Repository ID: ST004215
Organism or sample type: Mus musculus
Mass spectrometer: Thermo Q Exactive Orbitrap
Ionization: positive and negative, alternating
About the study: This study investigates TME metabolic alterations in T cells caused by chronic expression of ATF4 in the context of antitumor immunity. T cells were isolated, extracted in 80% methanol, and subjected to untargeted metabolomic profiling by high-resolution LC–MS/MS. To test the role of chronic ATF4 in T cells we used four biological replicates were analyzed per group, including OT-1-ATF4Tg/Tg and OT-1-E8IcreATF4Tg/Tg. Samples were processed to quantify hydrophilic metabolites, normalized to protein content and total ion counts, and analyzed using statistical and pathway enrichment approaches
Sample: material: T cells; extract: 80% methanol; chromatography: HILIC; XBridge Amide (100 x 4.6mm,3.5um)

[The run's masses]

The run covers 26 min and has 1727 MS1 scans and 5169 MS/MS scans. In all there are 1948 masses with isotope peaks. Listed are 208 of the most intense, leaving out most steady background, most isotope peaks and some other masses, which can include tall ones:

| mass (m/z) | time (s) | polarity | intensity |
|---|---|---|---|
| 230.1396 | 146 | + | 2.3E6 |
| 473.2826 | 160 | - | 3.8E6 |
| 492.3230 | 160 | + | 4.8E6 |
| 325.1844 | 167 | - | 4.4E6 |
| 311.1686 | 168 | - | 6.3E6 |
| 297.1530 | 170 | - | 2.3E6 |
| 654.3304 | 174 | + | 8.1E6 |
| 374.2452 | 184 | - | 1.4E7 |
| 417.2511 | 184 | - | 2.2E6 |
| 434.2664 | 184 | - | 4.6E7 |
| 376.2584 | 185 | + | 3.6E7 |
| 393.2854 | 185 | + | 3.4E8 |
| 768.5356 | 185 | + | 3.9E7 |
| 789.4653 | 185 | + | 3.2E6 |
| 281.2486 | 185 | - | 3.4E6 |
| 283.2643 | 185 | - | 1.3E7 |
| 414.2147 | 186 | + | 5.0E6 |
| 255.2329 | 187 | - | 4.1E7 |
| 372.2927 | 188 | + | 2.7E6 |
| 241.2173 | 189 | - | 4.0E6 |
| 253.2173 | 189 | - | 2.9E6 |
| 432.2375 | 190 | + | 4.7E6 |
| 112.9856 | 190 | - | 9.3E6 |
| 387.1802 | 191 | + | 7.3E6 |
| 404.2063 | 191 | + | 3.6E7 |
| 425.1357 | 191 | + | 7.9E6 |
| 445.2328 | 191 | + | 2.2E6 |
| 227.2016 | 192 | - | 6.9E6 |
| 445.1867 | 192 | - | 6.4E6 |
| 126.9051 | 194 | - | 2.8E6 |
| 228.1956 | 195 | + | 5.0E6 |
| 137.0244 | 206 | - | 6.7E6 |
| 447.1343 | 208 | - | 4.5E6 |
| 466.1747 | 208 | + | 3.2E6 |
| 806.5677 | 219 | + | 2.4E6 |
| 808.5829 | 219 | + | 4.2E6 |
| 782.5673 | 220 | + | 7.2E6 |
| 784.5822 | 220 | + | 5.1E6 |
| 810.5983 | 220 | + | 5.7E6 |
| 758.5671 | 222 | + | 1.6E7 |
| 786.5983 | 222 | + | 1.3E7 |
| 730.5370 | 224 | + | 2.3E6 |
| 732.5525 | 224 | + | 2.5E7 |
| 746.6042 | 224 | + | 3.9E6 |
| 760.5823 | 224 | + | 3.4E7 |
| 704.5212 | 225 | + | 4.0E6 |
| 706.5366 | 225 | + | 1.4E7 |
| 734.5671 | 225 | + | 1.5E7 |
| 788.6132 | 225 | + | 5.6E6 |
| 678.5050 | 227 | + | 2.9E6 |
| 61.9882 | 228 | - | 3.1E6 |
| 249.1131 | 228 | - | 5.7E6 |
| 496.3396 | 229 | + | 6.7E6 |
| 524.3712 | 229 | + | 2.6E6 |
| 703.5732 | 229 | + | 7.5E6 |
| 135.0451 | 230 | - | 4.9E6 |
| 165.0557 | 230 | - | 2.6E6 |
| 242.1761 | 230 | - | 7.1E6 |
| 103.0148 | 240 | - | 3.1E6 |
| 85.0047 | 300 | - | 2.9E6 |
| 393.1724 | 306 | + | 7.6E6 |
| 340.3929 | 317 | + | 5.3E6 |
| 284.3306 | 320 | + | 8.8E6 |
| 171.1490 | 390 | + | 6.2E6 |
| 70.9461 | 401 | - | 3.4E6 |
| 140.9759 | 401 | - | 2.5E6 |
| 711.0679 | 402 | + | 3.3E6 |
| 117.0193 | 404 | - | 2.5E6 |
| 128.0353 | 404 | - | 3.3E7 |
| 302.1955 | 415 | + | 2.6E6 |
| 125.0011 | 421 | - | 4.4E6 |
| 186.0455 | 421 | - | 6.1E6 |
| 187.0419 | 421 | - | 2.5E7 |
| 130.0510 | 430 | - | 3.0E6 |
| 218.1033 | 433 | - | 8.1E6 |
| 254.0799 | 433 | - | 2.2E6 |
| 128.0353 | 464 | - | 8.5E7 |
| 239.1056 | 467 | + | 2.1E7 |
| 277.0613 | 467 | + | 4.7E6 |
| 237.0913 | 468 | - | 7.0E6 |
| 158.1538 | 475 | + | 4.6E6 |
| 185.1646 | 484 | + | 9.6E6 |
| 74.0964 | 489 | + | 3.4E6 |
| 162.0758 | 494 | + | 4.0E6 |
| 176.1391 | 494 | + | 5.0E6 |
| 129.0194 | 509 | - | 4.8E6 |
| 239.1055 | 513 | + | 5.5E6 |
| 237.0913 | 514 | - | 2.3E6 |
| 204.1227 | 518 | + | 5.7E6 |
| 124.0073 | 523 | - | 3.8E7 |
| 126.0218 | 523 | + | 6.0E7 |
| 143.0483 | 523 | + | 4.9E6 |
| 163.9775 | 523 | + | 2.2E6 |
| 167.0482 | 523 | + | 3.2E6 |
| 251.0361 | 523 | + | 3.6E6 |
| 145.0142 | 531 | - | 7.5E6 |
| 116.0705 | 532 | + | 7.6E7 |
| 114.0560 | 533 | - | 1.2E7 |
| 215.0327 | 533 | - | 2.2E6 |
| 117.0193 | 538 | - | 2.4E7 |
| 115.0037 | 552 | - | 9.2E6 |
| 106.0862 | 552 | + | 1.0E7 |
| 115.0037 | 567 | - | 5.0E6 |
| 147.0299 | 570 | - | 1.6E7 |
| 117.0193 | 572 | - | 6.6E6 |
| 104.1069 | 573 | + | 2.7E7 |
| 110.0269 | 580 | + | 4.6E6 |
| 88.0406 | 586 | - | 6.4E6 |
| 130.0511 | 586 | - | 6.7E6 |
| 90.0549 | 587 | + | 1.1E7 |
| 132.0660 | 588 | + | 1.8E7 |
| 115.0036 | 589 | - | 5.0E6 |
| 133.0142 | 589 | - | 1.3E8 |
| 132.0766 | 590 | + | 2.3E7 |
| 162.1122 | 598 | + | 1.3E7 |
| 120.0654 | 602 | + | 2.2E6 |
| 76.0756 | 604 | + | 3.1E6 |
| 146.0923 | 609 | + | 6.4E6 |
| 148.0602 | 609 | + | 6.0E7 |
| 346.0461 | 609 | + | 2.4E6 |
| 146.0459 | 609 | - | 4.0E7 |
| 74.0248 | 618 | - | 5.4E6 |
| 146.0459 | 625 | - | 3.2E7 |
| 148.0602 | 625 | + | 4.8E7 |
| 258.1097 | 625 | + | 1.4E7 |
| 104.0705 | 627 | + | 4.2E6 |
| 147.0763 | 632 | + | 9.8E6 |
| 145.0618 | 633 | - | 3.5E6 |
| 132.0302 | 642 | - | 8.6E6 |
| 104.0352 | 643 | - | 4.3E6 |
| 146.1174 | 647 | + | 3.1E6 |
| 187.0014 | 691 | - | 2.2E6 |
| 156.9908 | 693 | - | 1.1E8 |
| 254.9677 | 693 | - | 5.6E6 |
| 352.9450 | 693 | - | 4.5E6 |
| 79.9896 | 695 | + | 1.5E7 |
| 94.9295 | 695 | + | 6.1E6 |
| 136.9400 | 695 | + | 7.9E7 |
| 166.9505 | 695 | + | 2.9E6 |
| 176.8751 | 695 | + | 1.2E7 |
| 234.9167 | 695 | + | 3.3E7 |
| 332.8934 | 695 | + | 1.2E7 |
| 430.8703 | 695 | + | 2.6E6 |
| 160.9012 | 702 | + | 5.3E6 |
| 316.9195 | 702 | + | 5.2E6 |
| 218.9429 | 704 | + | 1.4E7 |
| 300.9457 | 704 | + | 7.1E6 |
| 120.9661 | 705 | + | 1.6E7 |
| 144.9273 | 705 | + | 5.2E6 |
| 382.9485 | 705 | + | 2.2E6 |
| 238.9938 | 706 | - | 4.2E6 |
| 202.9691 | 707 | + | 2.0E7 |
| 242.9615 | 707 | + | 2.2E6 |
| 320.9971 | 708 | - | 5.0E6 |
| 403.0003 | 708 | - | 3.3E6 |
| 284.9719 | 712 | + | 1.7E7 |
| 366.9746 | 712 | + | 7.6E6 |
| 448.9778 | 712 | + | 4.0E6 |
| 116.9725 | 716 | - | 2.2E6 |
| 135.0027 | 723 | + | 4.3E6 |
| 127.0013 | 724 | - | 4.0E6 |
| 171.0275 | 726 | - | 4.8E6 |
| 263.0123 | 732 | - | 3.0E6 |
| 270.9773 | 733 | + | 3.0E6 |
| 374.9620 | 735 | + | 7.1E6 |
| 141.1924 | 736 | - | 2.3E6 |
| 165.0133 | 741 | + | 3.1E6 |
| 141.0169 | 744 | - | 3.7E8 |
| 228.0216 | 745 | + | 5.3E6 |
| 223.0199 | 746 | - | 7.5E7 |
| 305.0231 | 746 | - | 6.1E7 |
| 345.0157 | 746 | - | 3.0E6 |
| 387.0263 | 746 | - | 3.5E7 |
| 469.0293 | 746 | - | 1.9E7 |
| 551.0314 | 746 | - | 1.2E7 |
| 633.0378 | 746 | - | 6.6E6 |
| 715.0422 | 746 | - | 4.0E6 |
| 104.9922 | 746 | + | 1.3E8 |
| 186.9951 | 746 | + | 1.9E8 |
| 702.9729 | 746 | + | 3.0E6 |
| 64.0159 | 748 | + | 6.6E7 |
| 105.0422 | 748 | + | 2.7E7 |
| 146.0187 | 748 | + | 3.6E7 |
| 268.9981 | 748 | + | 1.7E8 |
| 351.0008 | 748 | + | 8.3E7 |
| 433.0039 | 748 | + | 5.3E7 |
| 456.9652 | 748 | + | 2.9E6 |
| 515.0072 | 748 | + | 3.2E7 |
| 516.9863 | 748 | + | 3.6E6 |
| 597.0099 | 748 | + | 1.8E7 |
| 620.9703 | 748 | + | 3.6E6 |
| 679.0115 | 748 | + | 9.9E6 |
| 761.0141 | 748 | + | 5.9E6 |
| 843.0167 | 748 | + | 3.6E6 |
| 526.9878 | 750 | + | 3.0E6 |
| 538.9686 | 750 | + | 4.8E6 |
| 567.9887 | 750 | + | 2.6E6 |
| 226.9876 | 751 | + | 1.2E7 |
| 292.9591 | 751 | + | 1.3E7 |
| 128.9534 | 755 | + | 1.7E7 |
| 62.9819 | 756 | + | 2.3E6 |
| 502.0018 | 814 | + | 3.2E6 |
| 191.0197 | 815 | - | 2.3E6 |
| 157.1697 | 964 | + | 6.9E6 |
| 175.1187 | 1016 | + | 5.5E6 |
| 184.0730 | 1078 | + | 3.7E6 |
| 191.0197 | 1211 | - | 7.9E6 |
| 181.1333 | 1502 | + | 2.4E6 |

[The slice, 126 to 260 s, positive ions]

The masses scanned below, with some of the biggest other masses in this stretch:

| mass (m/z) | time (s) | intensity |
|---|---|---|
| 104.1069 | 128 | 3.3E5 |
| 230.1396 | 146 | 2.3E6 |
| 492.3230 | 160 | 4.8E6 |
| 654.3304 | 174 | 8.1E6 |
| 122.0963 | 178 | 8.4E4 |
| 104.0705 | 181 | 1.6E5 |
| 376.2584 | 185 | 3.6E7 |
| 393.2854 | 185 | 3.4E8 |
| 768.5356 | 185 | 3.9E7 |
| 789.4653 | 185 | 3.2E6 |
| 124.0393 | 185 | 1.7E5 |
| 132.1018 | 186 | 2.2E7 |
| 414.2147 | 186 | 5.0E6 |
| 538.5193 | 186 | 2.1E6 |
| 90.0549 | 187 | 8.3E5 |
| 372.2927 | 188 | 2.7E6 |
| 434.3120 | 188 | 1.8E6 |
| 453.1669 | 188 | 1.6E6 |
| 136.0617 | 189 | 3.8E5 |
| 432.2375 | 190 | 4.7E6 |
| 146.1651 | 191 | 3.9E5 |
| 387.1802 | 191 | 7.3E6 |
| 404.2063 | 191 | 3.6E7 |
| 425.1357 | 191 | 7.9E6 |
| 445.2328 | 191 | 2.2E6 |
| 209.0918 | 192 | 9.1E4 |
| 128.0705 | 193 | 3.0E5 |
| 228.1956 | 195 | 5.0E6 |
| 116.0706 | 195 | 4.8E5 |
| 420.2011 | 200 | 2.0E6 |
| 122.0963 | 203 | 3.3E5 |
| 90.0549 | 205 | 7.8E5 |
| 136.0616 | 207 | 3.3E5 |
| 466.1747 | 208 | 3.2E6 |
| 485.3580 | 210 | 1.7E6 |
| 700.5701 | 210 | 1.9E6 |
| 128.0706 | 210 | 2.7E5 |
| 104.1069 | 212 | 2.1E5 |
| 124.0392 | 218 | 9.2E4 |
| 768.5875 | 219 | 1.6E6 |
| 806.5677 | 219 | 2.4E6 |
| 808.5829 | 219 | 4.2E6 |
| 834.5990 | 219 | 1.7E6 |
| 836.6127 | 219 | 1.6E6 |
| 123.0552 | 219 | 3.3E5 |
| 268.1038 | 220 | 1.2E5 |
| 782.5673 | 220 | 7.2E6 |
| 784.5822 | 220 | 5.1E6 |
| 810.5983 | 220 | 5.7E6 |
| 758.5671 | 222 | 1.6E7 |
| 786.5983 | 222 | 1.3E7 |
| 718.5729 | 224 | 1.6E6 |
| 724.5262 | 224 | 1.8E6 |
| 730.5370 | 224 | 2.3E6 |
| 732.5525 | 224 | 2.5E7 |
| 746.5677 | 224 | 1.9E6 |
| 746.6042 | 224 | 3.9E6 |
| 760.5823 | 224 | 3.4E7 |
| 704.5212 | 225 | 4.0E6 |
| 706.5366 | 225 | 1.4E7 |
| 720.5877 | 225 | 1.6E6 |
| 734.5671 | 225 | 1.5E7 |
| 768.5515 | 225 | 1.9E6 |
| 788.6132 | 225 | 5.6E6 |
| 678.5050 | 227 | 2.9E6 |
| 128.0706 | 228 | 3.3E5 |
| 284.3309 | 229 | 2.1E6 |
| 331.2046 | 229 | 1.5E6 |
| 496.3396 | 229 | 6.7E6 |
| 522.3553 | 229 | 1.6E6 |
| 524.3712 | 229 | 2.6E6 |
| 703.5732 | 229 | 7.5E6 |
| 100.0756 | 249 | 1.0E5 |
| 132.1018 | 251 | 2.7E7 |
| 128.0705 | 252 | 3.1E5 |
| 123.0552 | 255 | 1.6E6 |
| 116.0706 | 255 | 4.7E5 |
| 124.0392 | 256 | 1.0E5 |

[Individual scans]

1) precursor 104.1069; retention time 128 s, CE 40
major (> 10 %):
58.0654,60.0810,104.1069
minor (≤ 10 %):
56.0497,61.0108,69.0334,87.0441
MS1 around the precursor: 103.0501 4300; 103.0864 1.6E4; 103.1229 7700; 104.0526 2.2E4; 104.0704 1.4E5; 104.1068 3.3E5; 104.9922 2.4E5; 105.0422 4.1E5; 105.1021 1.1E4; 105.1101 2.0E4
[M]+ of C5H14NO; a weak lead is Choline, C[N+](C)(C)CCO or something close to it. (p = 0.67). Likely class: Organonitrogen compounds.
Possible structures for C5H14NO [M]+ (probability): 47% Choline, C[N+](C)(C)CCO; 53% something else
Peak assignments: 104.1069: C5H14NO+ (precursor); 60.0810: C3H10N+ loss of C2H4O; 58.0654: C3H8N+ loss of C2H6O; 56.0497: C3H6N+

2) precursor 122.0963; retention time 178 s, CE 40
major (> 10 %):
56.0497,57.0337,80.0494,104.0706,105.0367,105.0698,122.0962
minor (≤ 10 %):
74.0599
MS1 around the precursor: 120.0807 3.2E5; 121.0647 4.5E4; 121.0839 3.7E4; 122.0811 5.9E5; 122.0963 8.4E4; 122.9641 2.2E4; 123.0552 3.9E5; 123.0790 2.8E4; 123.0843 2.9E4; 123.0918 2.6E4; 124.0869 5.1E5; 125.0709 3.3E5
The ion is C8H12N+. (p = 0.99) The spectrum may be mixed.
Possible structures for C8H11N [M+H]+ (probability): 26% Phenethylamine, NCCc1ccccc1; 74% something else
Peak assignments: 122.0962: C8H12N+ (precursor); 105.0698: C8H9+ loss of NH3; 80.0494: C5H6N+ loss of C3H6; 56.0497: C3H6N+ loss of C5H6

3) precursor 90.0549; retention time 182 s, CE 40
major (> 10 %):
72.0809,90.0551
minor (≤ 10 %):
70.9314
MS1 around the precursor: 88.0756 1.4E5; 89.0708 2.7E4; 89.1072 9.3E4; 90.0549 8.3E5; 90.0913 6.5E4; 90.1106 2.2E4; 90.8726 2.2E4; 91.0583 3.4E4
Best ion formula, uncertain: C3H8NO2+. A better scan would help confirm this. Some main peaks are unassigned, so the spectrum may be mixed.

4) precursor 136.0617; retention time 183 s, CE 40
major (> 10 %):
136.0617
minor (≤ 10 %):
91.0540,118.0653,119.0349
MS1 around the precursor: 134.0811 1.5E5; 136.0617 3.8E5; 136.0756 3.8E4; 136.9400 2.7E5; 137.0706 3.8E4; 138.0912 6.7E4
The ion is C5H6N5+.

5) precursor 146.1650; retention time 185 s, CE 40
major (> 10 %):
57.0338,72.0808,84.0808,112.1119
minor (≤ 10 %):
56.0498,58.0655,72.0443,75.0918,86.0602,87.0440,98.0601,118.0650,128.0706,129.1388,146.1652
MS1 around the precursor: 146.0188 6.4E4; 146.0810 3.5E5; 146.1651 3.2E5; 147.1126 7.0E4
[M+H]+ of C7H19N3; best candidate, uncertain: spermidine, NCCCCNCCCN. (p = 0.53) Likely class: Organonitrogen compounds. The spectrum may be mixed.
Possible structures for C7H19N3 [M+H]+ (probability): 53% spermidine, NCCCCNCCCN; 47% something else
Peak assignments: 146.1652: C7H20N3+ (precursor); 129.1388: C7H17N2+ loss of NH3; 75.0918: C3H11N2+ loss of C4H9N; 72.0808: C4H10N+ loss of C3H10N2; 58.0655: C3H8N+ loss of C4H12N2; 56.0498: C3H6N+

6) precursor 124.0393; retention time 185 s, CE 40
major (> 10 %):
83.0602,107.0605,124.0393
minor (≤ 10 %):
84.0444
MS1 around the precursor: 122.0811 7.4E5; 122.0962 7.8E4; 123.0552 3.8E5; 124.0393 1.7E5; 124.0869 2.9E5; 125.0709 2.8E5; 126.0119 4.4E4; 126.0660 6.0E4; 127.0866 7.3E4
Best ion formula, uncertain: C6H6NO2+. The spectrum may be mixed.

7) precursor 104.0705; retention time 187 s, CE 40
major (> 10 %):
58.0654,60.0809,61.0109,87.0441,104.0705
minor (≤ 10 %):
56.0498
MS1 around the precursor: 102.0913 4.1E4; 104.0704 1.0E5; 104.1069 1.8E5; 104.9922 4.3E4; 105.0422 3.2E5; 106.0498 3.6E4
Likely formula C4H9NO2 ([M+H]+, ion C4H10NO2+). (p = 0.84) The spectrum may be mixed.
Possible structures (probability): 30% 2-aminobutyric acid, CCC(N)C(=O)O as [M+H]+; 3% gamma-Butyrolactone, O=C1CCCO1 as [M+NH4]+; 67% something else
Peak assignments: 104.0705: C4H10NO2+ (precursor); 87.0441: C4H7O2+ loss of NH3; 60.0809: C3H10N+ loss of CO2; 58.0654: C3H8N+ loss of CH2O2; 56.0498: C3H6N+ loss of CH4O2

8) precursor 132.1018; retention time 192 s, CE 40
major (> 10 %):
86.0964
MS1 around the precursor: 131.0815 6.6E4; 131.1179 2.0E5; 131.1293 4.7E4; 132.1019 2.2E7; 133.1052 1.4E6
Likely formula C6H13NO2 ([M+H]+, ion C6H14NO2+). (p = 0.82). Likely class: Carboxylic acids and derivatives.
Peak assignments: 86.0964: C5H12N+ loss of CH2O2

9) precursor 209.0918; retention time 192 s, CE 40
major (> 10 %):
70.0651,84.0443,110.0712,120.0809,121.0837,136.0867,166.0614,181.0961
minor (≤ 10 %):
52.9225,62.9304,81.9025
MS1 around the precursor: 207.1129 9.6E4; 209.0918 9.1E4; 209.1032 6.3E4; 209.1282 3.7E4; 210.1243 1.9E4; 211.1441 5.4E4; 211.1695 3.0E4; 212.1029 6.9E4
The ion is C10H13N2O3+. A better scan would help confirm this. (p = 0.98) The spectrum may be mixed.
Possible structures (probability): 19% 1,7-diazatricyclo[7.3.0.03,7]dodecane-2,6,8-trione, O=C1C2CCC(=O)N2C(=O)C2CCCN12 as [M+H]+; 9% Cyclo(Pro-Glu), O=C(O)CCC1NC(=O)C2CCCN2C1=O as [M+H-H2O]+; 5% PyroGlu-Pro, O=C1CCC(C(=O)N2CCCC2C(=O)O)N1 as [M+H-H2O]+; 67% something else
Peak assignments: 181.0961: C9H13N2O2+ loss of CO; 120.0809: C8H10N+ loss of C2H3NO3; 84.0443: C4H6NO+; 70.0651: C4H8N+

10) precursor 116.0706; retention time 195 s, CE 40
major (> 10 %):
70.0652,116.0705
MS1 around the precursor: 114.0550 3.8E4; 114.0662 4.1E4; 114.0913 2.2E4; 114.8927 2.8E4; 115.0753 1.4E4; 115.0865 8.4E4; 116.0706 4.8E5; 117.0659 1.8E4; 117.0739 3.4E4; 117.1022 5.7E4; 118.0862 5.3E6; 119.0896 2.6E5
[M+H]+ of C5H9NO2; a weak lead is Proline, O=C(O)C1CCCN1 or something close to it. (p = 0.55). Likely class: Carboxylic acids and derivatives.
Possible structures for C5H9NO2 [M+H]+ (probability): 46% Proline, O=C(O)C1CCCN1; 54% something else
Peak assignments: 116.0705: C5H10NO2+ (precursor); 70.0652: C4H8N+ loss of CH2O2

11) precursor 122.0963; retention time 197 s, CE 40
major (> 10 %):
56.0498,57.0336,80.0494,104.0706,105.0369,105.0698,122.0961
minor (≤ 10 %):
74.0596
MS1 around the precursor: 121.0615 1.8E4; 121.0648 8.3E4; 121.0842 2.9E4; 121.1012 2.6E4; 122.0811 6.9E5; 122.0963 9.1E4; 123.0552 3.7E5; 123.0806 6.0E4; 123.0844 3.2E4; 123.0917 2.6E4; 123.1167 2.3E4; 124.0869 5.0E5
The ion is C8H12N+. The spectrum may be mixed.

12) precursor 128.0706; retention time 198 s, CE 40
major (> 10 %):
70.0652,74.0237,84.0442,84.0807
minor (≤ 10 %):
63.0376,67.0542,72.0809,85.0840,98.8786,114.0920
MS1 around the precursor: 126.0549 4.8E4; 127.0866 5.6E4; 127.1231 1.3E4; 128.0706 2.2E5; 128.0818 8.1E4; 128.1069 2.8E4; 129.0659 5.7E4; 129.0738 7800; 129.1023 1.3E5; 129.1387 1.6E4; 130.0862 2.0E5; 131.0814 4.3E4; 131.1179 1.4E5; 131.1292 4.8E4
Best ion formula, uncertain: C6H10NO2+. (p = 0.78).
Peak assignments: 84.0807: C5H10N+ loss of CO2; 84.0442: C4H6NO+ loss of C2H4O; 74.0237: C2H4NO2+ loss of C4H6; 72.0809: C4H10N+ loss of C2O2; 70.0652: C4H8N+ loss of C2H2O2; 67.0542: C5H7+ loss of CH3NO2

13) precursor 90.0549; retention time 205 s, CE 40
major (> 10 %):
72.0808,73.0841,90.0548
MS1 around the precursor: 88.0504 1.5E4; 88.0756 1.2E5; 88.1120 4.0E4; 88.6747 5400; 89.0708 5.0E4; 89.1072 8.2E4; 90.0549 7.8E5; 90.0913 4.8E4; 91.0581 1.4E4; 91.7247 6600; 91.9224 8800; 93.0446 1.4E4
The ion is C3H8NO2+. Some main peaks are unassigned, so the spectrum may be mixed.

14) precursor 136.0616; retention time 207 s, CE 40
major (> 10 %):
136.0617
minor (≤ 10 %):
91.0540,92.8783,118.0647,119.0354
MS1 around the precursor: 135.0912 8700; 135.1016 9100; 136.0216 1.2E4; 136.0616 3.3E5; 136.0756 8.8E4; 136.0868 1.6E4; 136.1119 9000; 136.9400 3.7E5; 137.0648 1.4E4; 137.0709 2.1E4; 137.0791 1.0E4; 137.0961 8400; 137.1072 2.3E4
The ion is C5H6N5+.

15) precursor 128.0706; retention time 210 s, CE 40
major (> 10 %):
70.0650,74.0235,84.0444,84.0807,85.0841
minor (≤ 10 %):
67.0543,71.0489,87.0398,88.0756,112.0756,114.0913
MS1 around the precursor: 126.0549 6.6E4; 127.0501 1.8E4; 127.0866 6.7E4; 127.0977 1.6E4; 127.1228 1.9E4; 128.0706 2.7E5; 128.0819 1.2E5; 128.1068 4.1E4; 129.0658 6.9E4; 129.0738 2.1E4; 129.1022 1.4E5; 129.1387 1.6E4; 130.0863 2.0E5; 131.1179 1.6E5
Best ion formula, uncertain: C6H10NO2+. (p = 0.78).
Peak assignments: 84.0807: C5H10N+ loss of CO2; 84.0444: C4H6NO+ loss of C2H4O; 74.0235: C2H4NO2+ loss of C4H6; 71.0489: C4H7O+ loss of C2H3NO; 70.0650: C4H8N+ loss of C2H2O2; 67.0543: C5H7+ loss of CH3NO2

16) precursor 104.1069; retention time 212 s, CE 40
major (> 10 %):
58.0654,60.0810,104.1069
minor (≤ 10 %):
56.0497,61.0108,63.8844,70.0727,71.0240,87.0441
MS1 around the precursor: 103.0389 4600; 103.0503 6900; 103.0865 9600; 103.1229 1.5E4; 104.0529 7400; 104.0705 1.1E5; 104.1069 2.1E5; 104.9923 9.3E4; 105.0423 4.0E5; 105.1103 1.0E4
[M]+ of C5H14NO; best candidate, uncertain: Choline, C[N+](C)(C)CCO. (p = 0.55). Likely class: Organonitrogen compounds.
Possible structures for C5H14NO [M]+ (probability): 55% Choline, C[N+](C)(C)CCO; 45% something else
Peak assignments: 104.1069: C5H14NO+ (precursor); 60.0810: C3H10N+ loss of C2H4O; 58.0654: C3H8N+ loss of C2H6O; 56.0497: C3H6N+

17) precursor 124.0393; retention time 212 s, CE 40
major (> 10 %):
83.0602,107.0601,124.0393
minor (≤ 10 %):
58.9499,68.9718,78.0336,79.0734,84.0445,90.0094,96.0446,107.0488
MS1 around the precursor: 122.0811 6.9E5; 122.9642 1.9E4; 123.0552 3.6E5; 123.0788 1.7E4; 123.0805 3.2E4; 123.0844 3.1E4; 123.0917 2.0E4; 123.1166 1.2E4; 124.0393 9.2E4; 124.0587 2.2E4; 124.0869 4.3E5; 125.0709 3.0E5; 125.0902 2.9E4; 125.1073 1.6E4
The ion is C6H6NO2+. A better scan would help confirm this. The spectrum may be mixed.

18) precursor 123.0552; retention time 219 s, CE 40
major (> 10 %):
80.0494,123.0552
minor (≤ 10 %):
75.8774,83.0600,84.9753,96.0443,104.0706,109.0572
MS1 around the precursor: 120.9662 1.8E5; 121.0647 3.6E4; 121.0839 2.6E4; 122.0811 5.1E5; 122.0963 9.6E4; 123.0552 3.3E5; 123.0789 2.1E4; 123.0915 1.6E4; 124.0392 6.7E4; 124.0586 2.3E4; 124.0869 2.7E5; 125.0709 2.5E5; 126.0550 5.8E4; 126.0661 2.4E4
[M+H]+ of C6H6N2O; best candidate, uncertain: Nicotinamide, NC(=O)c1cccnc1. (p = 0.61).
Possible structures for C6H6N2O [M+H]+ (probability): 61% Nicotinamide, NC(=O)c1cccnc1; 24% Isonicotinamide, NC(=O)c1ccncc1; 5% 5H-imidazo[2,1-b][1,3]oxazine, C1=COc2nccn2C1; 10% something else
Peak assignments: 123.0552: C6H7N2O+ (precursor); 96.0443: C5H6NO+ loss of HCN; 80.0494: C5H6N+ loss of HNCO

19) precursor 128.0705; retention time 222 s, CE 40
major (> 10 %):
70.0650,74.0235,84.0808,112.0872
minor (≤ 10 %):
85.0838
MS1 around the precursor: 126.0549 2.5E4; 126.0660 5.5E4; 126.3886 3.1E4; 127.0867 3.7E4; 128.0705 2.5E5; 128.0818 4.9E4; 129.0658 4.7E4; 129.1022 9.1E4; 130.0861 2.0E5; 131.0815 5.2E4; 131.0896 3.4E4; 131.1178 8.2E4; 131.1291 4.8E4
Likely formula C6H9NO2 ([M+H]+, ion C6H10NO2+). (p = 0.75).
Possible structures for C6H9NO2 [M+H]+ (probability): 6% 5-ethenyl-1,3-oxazinan-2-one, C=CC1CNC(=O)OC1; 4% 4-ethenyl-1,3-oxazinan-2-one, C=CC1CCOC(=O)N1; 90% something else
Peak assignments: 84.0808: C5H10N+ loss of CO2; 74.0235: C2H4NO2+ loss of C4H6; 70.0650: C4H8N+ loss of C2H2O2

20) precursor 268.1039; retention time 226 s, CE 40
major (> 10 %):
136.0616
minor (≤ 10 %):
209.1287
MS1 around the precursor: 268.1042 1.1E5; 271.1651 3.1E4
[M+H]+ of C10H13N5O4; probably Adenosine, Nc1ncnc2c1ncn2C1OC(CO)C(O)C1O or a near isomer. (p = 0.72).
Possible structures for C10H13N5O4 [M+H]+ (probability): 41% Adenosine, Nc1ncnc2c1ncn2C1OC(CO)C(O)C1O; 59% something else
Peak assignments: 136.0616: C5H6N5+

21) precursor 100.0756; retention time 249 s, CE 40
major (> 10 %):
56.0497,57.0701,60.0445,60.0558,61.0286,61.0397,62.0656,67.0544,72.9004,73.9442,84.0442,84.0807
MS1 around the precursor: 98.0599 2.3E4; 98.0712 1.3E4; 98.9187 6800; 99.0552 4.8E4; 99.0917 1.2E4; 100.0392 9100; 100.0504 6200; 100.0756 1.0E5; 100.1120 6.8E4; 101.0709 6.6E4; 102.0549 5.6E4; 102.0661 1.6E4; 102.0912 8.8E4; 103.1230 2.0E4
The ion is C5H10NO+.

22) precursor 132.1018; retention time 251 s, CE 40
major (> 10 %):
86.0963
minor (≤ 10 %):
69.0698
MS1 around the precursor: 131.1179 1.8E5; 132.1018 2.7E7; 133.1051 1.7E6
[M+H]+ of C6H13NO2; a weak lead is Isoleucine, CCC(C)C(N)C(=O)O or something close to it. (p = 0.53). Likely class: Carboxylic acids and derivatives.
Possible structures for C6H13NO2 [M+H]+ (probability): 26% Isoleucine, CCC(C)C(N)C(=O)O; 9% Leucine, CC(C)CC(N)C(=O)O; 3% Norleucine, CCCCC(N)C(=O)O; 62% something else
Peak assignments: 86.0963: C5H12N+ loss of CH2O2; 69.0698: C5H9+ loss of CH5NO2

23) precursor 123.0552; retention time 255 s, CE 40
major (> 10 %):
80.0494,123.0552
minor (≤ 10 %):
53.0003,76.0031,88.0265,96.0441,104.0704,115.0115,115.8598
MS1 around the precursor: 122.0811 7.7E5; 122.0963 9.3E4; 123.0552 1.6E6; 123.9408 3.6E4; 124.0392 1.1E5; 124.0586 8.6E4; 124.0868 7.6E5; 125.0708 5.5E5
[M+H]+ of C6H6N2O; best candidate, uncertain: Nicotinamide, NC(=O)c1cccnc1. (p = 0.61).
Possible structures for C6H6N2O [M+H]+ (probability): 61% Nicotinamide, NC(=O)c1cccnc1; 30% Isonicotinamide, NC(=O)c1ccncc1; 9% something else
Peak assignments: 123.0552: C6H7N2O+ (precursor); 96.0441: C5H6NO+ loss of HCN; 80.0494: C5H6N+ loss of HNCO

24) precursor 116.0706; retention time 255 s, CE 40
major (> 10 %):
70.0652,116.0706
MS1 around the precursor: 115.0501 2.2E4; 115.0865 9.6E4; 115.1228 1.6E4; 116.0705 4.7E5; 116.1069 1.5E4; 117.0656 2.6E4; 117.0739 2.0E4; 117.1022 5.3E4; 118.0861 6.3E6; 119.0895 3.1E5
[M+H]+ of C5H9NO2, probably Proline, O=C(O)C1CCCN1. (p = 0.86). Likely class: Carboxylic acids and derivatives. A better scan would help confirm this.
Possible structures for C5H9NO2 [M+H]+ (probability): 86% Proline, O=C(O)C1CCCN1; 14% something else
Peak assignments: 116.0706: C5H10NO2+ (precursor); 70.0652: C4H8N+ pyrrolinium (proline/pyrrolidine immonium)

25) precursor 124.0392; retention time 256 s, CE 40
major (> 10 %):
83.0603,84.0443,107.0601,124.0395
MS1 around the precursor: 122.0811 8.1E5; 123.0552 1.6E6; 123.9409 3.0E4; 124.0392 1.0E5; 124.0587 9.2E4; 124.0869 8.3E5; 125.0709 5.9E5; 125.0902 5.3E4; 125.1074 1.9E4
Best ion formula, uncertain: C6H6NO2+. The spectrum may be mixed.

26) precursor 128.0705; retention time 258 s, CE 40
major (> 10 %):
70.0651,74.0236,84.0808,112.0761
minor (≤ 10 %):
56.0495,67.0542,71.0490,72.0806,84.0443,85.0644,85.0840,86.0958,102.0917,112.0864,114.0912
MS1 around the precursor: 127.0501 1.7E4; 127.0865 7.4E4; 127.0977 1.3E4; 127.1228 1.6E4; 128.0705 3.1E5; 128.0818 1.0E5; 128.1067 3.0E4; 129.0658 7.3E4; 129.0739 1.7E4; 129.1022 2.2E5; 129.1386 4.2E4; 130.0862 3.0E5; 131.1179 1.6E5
Best ion formula, uncertain: C6H10NO2+. (p = 0.78).
Peak assignments: 85.0644: C5H9O+ loss of HNCO; 84.0808: C5H10N+ loss of CO2; 84.0443: C4H6NO+ loss of C2H4O; 74.0236: C2H4NO2+ loss of C4H6; 72.0806: C4H10N+ loss of C2O2; 71.0490: C4H7O+ loss of C2H3NO; 70.0651: C4H8N+ loss of C2H2O2; 67.0542: C5H7+ loss of CH3NO2; 56.0495: C3H6N+ loss of C3H4O2

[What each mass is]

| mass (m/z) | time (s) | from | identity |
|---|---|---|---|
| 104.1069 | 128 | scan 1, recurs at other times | tentatively Choline or an isomer, C5H14NO [M]+ (perhaps background, or a peak's tail) |
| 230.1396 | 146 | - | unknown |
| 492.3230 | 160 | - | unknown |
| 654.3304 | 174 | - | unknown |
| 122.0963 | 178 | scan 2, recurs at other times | C8H12N+ (the spectrum may be mixed) (perhaps background, or a peak's tail) |
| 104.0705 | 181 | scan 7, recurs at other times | probably C4H9NO2 [M+H]+ (the spectrum may be mixed) (perhaps background, or a peak's tail) |
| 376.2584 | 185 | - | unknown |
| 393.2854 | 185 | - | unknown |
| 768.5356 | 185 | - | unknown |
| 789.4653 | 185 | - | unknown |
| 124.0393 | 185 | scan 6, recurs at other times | tentatively C6H6NO2+ (the spectrum may be mixed) (perhaps background, or a peak's tail) |
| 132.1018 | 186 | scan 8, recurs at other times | probably C6H13NO2 [M+H]+ (perhaps background, or a peak's tail) |
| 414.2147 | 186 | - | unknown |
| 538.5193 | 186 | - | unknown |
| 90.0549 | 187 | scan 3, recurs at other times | tentatively C3H8NO2+ (the spectrum may be mixed) (perhaps background, or a peak's tail) |
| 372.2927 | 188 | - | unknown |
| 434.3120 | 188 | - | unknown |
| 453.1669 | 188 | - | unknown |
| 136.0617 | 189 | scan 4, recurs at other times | probably C5H6N5+ (perhaps background, or a peak's tail) |
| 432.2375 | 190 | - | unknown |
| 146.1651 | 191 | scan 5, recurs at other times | tentatively spermidine, C7H19N3 [M+H]+ (the spectrum may be mixed) (perhaps background, or a peak's tail) |
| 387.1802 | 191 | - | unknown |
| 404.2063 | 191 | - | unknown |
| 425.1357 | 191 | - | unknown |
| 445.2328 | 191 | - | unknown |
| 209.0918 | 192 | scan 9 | probably C10H13N2O3+ (the spectrum may be mixed) |
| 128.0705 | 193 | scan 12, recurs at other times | tentatively C6H10NO2+ (perhaps background, or a peak's tail) |
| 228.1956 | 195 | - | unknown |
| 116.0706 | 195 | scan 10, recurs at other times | tentatively Proline or an isomer, C5H9NO2 [M+H]+ (perhaps background, or a peak's tail) |
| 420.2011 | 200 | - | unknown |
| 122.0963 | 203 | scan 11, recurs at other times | probably C8H12N+ (the spectrum may be mixed) (perhaps background, or a peak's tail) |
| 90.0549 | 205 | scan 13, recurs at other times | probably C3H8NO2+ (the spectrum may be mixed) (perhaps background, or a peak's tail) |
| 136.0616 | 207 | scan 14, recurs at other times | probably C5H6N5+ (perhaps background, or a peak's tail) |
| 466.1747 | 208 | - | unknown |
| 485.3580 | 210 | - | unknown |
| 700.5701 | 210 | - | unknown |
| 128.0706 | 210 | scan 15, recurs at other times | tentatively C6H10NO2+ (perhaps background, or a peak's tail) |
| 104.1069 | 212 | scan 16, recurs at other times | tentatively Choline, C5H14NO [M]+ (perhaps background, or a peak's tail) |
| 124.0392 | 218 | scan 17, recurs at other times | probably C6H6NO2+ (the spectrum may be mixed) (perhaps background, or a peak's tail) |
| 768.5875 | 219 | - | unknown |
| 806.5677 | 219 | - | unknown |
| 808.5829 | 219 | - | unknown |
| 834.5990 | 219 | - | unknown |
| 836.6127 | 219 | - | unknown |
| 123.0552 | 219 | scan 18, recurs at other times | tentatively Nicotinamide, C6H6N2O [M+H]+ (perhaps background, or a peak's tail) |
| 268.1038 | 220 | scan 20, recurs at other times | likely Adenosine or an isomer, C10H13N5O4 [M+H]+ (perhaps background, or a peak's tail) |
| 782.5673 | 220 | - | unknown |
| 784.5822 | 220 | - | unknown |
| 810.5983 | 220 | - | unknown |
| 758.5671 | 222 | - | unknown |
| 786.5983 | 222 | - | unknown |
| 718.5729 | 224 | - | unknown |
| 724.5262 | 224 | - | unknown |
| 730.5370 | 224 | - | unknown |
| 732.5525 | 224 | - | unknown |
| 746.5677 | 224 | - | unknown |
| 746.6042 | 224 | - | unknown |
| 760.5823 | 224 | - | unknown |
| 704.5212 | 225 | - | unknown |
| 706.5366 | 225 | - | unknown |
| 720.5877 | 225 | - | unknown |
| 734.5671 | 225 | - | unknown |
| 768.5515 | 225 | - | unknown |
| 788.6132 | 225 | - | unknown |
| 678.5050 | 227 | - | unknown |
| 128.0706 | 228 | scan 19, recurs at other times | probably C6H9NO2 [M+H]+ (perhaps background, or a peak's tail) |
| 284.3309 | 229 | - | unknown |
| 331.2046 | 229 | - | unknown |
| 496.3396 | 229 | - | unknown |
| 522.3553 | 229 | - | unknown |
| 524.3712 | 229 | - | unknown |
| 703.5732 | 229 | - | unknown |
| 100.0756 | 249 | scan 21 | probably C5H10NO+ |
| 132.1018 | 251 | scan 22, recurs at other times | tentatively Isoleucine or an isomer, C6H13NO2 [M+H]+ (perhaps background, or a peak's tail) |
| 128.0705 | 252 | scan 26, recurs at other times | tentatively C6H10NO2+ (perhaps background, or a peak's tail) |
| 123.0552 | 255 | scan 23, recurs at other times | tentatively Nicotinamide, C6H6N2O [M+H]+ (perhaps background, or a peak's tail) |
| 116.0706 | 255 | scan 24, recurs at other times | likely Proline, C5H9NO2 [M+H]+ (perhaps background, or a peak's tail) |
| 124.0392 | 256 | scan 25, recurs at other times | tentatively C6H6NO2+ (the spectrum may be mixed) (perhaps background, or a peak's tail) |